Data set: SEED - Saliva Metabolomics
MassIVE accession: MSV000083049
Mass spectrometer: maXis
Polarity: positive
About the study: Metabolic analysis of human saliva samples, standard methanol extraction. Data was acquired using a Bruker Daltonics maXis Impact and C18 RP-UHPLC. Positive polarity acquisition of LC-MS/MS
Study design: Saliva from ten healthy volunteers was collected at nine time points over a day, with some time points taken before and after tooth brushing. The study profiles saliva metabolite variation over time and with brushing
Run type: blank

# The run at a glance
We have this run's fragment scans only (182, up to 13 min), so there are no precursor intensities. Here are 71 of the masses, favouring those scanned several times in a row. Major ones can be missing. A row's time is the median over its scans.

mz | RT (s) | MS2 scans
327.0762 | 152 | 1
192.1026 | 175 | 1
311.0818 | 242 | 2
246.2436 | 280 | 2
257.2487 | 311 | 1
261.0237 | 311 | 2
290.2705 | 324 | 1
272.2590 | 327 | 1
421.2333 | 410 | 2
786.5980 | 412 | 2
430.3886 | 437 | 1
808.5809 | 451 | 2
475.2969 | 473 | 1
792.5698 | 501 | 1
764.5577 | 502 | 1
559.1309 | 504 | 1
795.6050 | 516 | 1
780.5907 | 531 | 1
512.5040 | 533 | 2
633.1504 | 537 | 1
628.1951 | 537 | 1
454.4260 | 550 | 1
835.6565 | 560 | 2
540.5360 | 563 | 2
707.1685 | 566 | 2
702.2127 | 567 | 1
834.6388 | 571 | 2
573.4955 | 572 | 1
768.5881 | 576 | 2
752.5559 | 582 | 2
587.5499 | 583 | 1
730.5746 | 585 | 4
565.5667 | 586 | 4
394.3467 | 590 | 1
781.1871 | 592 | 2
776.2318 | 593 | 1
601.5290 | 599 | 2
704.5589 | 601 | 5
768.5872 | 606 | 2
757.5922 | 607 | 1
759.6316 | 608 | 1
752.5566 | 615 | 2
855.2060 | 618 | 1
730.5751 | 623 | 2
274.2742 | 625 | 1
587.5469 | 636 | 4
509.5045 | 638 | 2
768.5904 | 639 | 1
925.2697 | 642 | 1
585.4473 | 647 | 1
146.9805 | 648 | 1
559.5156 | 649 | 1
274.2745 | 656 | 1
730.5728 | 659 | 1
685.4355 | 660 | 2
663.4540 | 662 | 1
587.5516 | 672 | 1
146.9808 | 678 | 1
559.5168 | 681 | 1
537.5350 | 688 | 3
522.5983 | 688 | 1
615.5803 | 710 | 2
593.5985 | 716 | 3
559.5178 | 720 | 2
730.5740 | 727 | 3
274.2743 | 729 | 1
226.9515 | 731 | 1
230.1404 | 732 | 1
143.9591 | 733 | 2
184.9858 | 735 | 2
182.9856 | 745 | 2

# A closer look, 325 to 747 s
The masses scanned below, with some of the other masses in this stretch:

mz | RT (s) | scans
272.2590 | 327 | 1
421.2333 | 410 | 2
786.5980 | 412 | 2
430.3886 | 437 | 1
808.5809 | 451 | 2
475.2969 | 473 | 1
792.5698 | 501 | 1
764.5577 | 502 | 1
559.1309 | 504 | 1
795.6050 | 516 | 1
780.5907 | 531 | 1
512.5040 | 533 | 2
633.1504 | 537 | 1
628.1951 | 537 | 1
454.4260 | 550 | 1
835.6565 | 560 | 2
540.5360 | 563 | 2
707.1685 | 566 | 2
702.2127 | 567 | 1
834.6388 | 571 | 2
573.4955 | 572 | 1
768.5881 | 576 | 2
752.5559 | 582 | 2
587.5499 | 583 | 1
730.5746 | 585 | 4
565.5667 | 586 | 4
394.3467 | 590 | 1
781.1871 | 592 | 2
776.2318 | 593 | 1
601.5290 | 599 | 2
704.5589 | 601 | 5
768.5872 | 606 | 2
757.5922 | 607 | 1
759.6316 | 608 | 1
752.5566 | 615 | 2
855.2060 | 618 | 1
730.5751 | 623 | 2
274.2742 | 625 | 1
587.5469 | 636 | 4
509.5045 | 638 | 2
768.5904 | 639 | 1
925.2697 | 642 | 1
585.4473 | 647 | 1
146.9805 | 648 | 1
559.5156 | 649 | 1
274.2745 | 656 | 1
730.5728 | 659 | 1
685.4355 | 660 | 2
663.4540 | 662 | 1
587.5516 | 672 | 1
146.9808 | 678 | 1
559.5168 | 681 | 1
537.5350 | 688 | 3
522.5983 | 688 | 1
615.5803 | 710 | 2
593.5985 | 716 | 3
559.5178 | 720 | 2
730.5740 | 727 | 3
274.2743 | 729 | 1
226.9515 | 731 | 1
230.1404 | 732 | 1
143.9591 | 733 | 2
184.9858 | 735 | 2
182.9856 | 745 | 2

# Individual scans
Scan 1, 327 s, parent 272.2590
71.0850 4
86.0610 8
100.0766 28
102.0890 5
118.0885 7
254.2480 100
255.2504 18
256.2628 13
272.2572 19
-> Likely formula C16H33NO2 ([M+H]+, ion C16H34NO2+). Confidence 0.81.
Chance of each structure for C16H33NO2 [M+H]+:
0.11 CCCCCCCCCCCCN1CCOC(O)C1 (in silico)
0.89 not listed
Annotated peaks:
272.2572 = C16H34NO2+ precursor
254.2480 = C16H32NO+ (H2O lost)
100.0766 = C5H10NO+ (C11H24O lost)
86.0610 = C4H8NO+ (C12H26O lost)
71.0850 = C5H11+

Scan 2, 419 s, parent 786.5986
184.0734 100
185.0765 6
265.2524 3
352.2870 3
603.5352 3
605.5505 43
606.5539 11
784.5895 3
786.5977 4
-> [M+H]+ of PC 36:2, C44H84NO8P (rule-based lipid annotation).
Annotated peaks:
786.5977 = C44H85NO8P+ precursor
605.5505 = C39H73O4+ (C5H12NO4P lost)

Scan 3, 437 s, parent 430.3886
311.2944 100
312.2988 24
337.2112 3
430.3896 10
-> Composition C25H52NO4+; not identified further. Confidence 0.90.
Annotated peaks:
430.3896 = C25H52NO4+ precursor
311.2944 = C20H39O2+ (C5H13NO2 lost)

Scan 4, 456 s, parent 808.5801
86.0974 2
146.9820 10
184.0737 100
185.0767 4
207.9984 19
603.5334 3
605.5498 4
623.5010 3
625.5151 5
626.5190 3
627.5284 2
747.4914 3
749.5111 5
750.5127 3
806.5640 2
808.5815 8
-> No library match. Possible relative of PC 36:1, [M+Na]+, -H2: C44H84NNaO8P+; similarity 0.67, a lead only. Formula: undetermined.

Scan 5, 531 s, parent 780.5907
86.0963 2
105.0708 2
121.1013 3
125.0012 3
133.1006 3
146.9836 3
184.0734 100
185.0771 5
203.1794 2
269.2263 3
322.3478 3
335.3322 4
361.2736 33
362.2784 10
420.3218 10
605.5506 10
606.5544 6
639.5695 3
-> Likely formula C45H82NO7P ([M+H]+, ion C45H83NO7P+). Confidence 0.92. Class: Glycerophospholipids.
Annotated peaks:
605.5506 = C39H73O4+ (C6H10NO3P lost)
361.2736 = C23H37O3+

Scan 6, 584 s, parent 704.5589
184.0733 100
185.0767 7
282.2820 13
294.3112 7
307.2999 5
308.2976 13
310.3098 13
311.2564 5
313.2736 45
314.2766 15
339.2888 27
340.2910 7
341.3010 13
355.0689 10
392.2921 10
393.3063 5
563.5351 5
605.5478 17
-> [M+H]+ of PC O-31:1, C39H78NO7P (rule-based lipid annotation).
Annotated peaks:
392.2921 = C20H43NO4P+
339.2888 = C21H39O3+
313.2736 = C19H37O3+
310.3098 = C20H40NO+
307.2999 = C21H39O+

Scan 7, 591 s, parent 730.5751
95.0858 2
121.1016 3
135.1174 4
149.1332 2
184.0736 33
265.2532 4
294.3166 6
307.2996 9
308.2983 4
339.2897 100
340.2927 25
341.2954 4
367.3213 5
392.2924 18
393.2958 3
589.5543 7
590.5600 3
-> Composition C41H81NO7P+; not identified further. Confidence 0.99. Class: Glycerophospholipids.
Annotated peaks:
589.5543 = C39H73O3+ (C2H8NO4P lost)
392.2924 = C20H43NO4P+
367.3213 = C23H43O3+
339.2897 = C21H39O3+
307.2996 = C21H39O+
294.3166 = C20H40N+

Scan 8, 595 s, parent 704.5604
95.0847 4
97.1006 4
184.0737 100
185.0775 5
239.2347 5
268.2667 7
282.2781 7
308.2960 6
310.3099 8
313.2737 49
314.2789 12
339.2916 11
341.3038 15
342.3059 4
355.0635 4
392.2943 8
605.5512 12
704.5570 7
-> Level 3: PC O-31:1 | C39H78NO7P | [M+H]+.
Annotated peaks:
704.5570 = C39H79NO7P+ precursor
605.5512 = C39H73O4+
392.2943 = C20H43NO4P+
341.3038 = C21H41O3+
339.2916 = C21H39O3+
313.2737 = C19H37O3+
310.3099 = C20H40NO+
308.2960 = C20H38NO+
97.1006 = C7H13+

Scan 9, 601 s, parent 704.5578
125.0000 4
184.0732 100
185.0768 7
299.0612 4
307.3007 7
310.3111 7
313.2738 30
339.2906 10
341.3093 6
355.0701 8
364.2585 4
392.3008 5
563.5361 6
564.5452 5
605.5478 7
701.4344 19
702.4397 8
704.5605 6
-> Composition C39H79NO7P+; not identified further. Confidence 0.94. Class: Glycerophospholipids.
Annotated peaks:
704.5605 = C39H79NO7P+ precursor
339.2906 = C21H39O3+
313.2738 = C19H37O3+
310.3111 = C20H40NO+
307.3007 = C21H39O+
125.0000 = C2H6O4P+

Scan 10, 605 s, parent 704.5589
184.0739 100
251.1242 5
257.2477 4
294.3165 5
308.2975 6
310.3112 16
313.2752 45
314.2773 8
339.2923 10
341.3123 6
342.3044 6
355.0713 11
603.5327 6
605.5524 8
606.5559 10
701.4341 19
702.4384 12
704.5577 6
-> [M+H]+ of PC O-31:1, C39H78NO7P (rule-based lipid annotation).
Annotated peaks:
704.5577 = C39H79NO7P+ precursor
605.5524 = C39H73O4+
603.5327 = C39H71O4+
313.2752 = C19H37O3+
310.3112 = C20H40NO+
294.3165 = C20H40N+

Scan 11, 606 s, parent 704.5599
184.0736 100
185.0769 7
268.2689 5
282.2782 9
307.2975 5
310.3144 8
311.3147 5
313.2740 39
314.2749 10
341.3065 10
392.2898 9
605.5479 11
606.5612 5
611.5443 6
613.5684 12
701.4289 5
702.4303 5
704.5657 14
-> [M+H]+ of PC O-31:1, C39H78NO7P (rule-based lipid annotation).
Annotated peaks:
704.5657 = C39H79NO7P+ precursor
613.5684 = C38H78O3P+ (CHNO4 lost)
606.5612 = C35H77NO4P+ (C4H2O3 lost)
341.3065 = C21H41O3+
313.2740 = C19H37O3+
282.2782 = C18H36NO+

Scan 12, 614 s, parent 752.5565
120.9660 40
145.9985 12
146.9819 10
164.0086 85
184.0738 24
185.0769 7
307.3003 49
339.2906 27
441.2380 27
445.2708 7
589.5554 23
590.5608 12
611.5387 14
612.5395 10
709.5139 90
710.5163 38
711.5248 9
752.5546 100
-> Ion formula probably C41H80NNaO7P+. Confidence 0.69. Class: Glycerophospholipids.
Annotated peaks:
752.5546 = C41H80NNaO7P+ precursor
709.5139 = C39H75NaO7P+ (C2H5N lost)
611.5387 = C39H72NaO3+ (C2H8NO4P lost)
441.2380 = C21H39NaO6P+
339.2906 = C21H39O3+
307.3003 = C21H39O+
164.0086 = C2H8NNaO4P+
146.9819 = C2H5NaO4P+
145.9985 = C2H6NNaO3P+

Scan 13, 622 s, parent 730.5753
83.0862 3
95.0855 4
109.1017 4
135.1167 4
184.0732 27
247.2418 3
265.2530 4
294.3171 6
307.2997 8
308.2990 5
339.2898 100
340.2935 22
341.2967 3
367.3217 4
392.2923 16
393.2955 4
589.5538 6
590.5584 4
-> Composition C41H81NO7P+; not identified further. Confidence 0.99. Class: Glycerophospholipids.
Annotated peaks:
589.5538 = C39H73O3+ (C2H8NO4P lost)
392.2923 = C20H43NO4P+
339.2898 = C21H39O3+
307.2997 = C21H39O+
294.3171 = C20H40N+
135.1167 = C10H15+
109.1017 = C8H13+

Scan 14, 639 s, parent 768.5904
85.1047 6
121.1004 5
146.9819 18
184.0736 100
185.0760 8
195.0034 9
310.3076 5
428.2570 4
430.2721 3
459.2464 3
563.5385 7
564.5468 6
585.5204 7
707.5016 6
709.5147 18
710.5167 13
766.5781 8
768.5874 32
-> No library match. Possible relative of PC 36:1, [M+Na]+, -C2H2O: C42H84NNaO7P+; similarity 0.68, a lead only. Formula: undetermined.

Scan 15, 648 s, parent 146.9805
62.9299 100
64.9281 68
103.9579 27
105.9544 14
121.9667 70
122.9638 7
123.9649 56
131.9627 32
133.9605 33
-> Reads as inorganic or metal-containing ion. Confidence 0.80.

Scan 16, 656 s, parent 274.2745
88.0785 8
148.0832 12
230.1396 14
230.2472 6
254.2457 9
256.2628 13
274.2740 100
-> Composition C16H36NO2+; not identified further. A better scan would help confirm this.

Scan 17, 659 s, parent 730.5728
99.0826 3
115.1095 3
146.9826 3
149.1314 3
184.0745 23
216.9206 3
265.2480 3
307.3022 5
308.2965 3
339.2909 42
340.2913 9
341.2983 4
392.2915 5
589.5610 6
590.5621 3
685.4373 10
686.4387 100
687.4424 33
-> Composition C41H81NO7P+; not identified further. Some main peaks are unassigned, so the spectrum may be mixed.

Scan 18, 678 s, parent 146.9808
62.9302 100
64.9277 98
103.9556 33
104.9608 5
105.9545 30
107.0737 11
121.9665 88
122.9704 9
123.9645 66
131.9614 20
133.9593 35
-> Reads as inorganic or metal-containing ion. Confidence 0.80.

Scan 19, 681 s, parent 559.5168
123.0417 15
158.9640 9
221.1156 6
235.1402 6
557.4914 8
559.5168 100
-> Reads as inorganic or metal-containing ion. A better scan would help confirm this. Confidence 0.75.

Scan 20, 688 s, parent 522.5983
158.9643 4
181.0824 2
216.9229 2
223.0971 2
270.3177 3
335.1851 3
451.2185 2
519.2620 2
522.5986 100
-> Ion formula probably C36H76N+. A better scan would help confirm this.

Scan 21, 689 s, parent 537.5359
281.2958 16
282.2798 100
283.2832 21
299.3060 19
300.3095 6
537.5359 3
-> Tentatively N-[2-(hexadecanoylamino)ethyl]hexadecanamide, CCCCCCCCCCCCCCCC(=O)NCCNC(=O)CCCCCCCCCCCCCCC or a related isomer (C34H68N2O2, [M+H]+). Confidence 0.68. Class: Fatty Acyls.
Annotated peaks:
537.5359 = C34H69N2O2+ precursor
299.3060 = C18H39N2O+
282.2798 = C18H36NO+
281.2958 = C18H37N2+

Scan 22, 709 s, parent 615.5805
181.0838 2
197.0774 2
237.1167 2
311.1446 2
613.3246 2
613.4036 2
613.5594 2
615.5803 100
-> Composition C38H76N2NaO2+; not identified further. Another ion of the same compound would help confirm this.

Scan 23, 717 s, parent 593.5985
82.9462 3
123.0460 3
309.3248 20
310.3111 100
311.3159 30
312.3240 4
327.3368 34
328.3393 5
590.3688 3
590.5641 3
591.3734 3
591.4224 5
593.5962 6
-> Ion formula probably C38H77N2O2+. This spectrum alone may not be enough to confirm it. Confidence 0.80.
Chance of each structure for C38H76N2O2 [M+H]+:
0.52 CCCCCCCCCCCCCCCCCC(=O)NCCNC(=O)CCCCCCCCCCCCCCCCC
0.03 N-(2-aminoethyl)-N-octadecanoyloctadecanamide, CCCCCCCCCCCCCCCCCC(=O)N(CCN)C(=O)CCCCCCCCCCCCCCCCC
0.45 not listed
Annotated peaks:
593.5962 = C38H77N2O2+ precursor
327.3368 = C20H43N2O+
310.3111 = C20H40NO+

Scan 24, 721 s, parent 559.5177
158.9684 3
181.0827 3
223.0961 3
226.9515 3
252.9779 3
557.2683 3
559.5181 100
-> Composition C34H68N2NaO2+; not identified further. Another ion of the same compound would help confirm this.

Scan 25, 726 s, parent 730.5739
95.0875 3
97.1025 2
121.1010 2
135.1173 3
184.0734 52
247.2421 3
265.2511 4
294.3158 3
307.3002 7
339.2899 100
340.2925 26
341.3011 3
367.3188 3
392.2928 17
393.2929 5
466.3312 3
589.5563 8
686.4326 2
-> Composition C41H81NO7P+; not identified further. Confidence 0.99. Class: Glycerophospholipids.
Annotated peaks:
589.5563 = C39H73O3+ (C2H8NO4P lost)
392.2928 = C20H43NO4P+
339.2899 = C21H39O3+
307.3002 = C21H39O+

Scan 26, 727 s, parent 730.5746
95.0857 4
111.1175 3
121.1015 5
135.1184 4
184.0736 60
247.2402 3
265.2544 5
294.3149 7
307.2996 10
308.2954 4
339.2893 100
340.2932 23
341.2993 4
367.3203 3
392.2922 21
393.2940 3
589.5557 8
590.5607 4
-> Composition C41H81NO7P+; not identified further. Confidence 0.99. Class: Glycerophospholipids.
Annotated peaks:
589.5557 = C39H73O3+ (C2H8NO4P lost)
392.2922 = C20H43NO4P+
339.2893 = C21H39O3+
307.2996 = C21H39O+
294.3149 = C20H40N+
265.2544 = C18H33O+
121.1015 = C9H13+

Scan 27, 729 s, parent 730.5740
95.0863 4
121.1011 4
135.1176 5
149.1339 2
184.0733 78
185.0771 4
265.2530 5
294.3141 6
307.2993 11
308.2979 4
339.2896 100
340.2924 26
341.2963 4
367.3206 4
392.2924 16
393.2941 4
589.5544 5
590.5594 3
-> Composition C41H81NO7P+; not identified further. Confidence 0.99. Class: Glycerophospholipids.
Annotated peaks:
589.5544 = C39H73O3+ (C2H8NO4P lost)
392.2924 = C20H43NO4P+
339.2896 = C21H39O3+
307.2993 = C21H39O+
265.2530 = C18H33O+
135.1176 = C10H15+

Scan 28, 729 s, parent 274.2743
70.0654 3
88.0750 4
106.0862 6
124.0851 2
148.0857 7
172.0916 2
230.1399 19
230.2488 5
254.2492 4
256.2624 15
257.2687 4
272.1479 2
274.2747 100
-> Likely formula C16H35NO2 ([M+H]+, ion C16H36NO2+).

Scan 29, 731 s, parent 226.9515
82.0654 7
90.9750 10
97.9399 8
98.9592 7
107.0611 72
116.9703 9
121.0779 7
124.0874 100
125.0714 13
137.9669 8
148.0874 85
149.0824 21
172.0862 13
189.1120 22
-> Reads as salt cluster ion. A better scan would help confirm this. Confidence 0.78.

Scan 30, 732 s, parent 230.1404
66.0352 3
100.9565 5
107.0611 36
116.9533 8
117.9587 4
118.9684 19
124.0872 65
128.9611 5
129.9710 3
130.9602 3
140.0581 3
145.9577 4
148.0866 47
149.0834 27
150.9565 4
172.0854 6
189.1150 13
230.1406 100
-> Ion formula probably C12H16N5+. A better scan would help confirm this. Confidence 0.81.
Annotated peaks:
230.1406 = C12H16N5+ precursor
149.0834 = C7H9N4+ (C5H7N lost)
148.0866 = C8H10N3+ (C4H6N2 lost)
124.0872 = C6H10N3+ (C6H6N2 lost)
107.0611 = C6H7N2+ (C6H9N3 lost)

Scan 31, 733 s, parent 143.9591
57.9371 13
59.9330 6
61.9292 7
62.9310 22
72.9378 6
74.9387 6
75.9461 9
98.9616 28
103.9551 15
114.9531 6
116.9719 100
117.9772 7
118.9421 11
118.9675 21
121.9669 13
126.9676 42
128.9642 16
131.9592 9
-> Reads as inorganic or metal-containing ion. Confidence 0.80.

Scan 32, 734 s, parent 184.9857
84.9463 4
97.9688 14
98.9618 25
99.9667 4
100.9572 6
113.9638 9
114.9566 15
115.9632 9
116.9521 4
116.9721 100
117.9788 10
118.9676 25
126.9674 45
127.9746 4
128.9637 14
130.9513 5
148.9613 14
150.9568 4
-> Reads as inorganic or metal-containing ion. Confidence 0.80.

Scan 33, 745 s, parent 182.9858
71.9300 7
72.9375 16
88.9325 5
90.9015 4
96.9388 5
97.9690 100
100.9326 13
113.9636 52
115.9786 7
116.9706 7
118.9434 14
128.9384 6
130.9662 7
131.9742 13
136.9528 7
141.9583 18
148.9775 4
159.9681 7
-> Reads as inorganic or metal-containing ion. Confidence 0.80.

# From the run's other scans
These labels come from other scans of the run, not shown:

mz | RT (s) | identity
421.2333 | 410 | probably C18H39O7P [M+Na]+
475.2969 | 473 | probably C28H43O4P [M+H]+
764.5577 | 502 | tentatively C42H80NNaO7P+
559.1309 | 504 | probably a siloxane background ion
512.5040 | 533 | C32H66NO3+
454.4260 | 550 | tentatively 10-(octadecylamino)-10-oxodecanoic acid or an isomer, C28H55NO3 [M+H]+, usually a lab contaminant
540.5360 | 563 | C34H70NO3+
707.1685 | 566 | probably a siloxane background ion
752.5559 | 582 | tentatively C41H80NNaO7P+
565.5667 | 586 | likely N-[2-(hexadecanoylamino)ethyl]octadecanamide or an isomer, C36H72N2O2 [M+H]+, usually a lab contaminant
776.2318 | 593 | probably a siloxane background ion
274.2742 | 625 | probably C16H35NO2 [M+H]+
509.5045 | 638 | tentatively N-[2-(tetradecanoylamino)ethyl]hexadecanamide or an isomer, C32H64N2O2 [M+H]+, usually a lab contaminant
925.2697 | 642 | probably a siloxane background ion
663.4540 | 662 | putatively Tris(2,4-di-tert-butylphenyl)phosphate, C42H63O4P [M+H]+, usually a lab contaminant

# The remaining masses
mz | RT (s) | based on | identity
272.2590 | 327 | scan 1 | probably C16H33NO2 [M+H]+
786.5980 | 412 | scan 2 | PC 36:2, C44H84NO8P [M+H]+
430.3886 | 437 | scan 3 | C25H52NO4+
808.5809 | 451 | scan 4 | unknown
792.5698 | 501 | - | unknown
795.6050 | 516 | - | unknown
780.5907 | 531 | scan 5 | probably C45H82NO7P [M+H]+
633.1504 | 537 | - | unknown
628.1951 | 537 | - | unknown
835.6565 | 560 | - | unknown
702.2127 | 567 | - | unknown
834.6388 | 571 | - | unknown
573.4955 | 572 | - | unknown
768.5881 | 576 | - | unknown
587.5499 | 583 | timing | probably [M+Na]+ of the molecule that gives 565.5667 (likely N-[2-(hexadecanoylamino)ethyl]octadecanamide or an isomer), usually a lab contaminant
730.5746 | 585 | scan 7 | C41H81NO7P+
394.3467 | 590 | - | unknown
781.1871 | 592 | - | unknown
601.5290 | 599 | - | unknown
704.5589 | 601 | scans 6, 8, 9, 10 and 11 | PC O-31:1, C39H78NO7P [M+H]+
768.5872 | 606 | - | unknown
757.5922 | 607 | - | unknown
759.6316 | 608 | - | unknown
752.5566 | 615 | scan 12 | tentatively C41H80NNaO7P+
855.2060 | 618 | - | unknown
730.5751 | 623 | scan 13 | C41H81NO7P+
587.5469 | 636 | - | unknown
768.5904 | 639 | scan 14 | unknown
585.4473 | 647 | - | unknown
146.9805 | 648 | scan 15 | probably an inorganic or metal-containing ion
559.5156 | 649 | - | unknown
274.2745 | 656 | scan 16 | probably C16H36NO2+
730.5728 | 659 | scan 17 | probably C41H81NO7P+ (the spectrum may be mixed)
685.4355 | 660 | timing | probably [M+Na]+ of the molecule that gives 663.4540 (putatively Tris(2,4-di-tert-butylphenyl)phosphate), usually a lab contaminant
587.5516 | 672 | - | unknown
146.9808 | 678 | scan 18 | probably an inorganic or metal-containing ion
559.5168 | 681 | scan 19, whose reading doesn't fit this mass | unknown
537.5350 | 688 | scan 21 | tentatively N-[2-(hexadecanoylamino)ethyl]hexadecanamide or an isomer, C34H68N2O2 [M+H]+, usually a lab contaminant
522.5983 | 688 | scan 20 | tentatively C36H76N+
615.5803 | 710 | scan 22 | probably C38H76N2NaO2+
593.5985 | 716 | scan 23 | tentatively C38H77N2O2+
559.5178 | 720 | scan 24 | probably C34H68N2NaO2+
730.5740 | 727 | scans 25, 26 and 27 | C41H81NO7P+
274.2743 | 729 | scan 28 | probably C16H35NO2 [M+H]+
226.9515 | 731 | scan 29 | probably a salt cluster ion
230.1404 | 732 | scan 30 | tentatively C12H16N5+
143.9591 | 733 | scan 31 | probably an inorganic or metal-containing ion
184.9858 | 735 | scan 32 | probably an inorganic or metal-containing ion
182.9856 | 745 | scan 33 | probably an inorganic or metal-containing ion

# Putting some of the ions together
- At 586 s, 2 masses probably come from one molecule, likely N-[2-(hexadecanoylamino)ethyl]octadecanamide or an isomer (C36H72N2O2), usually a lab contaminant: 565.5667 [M+H]+ and 587.5499 [M+Na]+.
- At 662 s, 2 masses probably come from one molecule, putatively Tris(2,4-di-tert-butylphenyl)phosphate (C42H63O4P), usually a lab contaminant: 663.4540 [M+H]+ and 685.4355 [M+Na]+.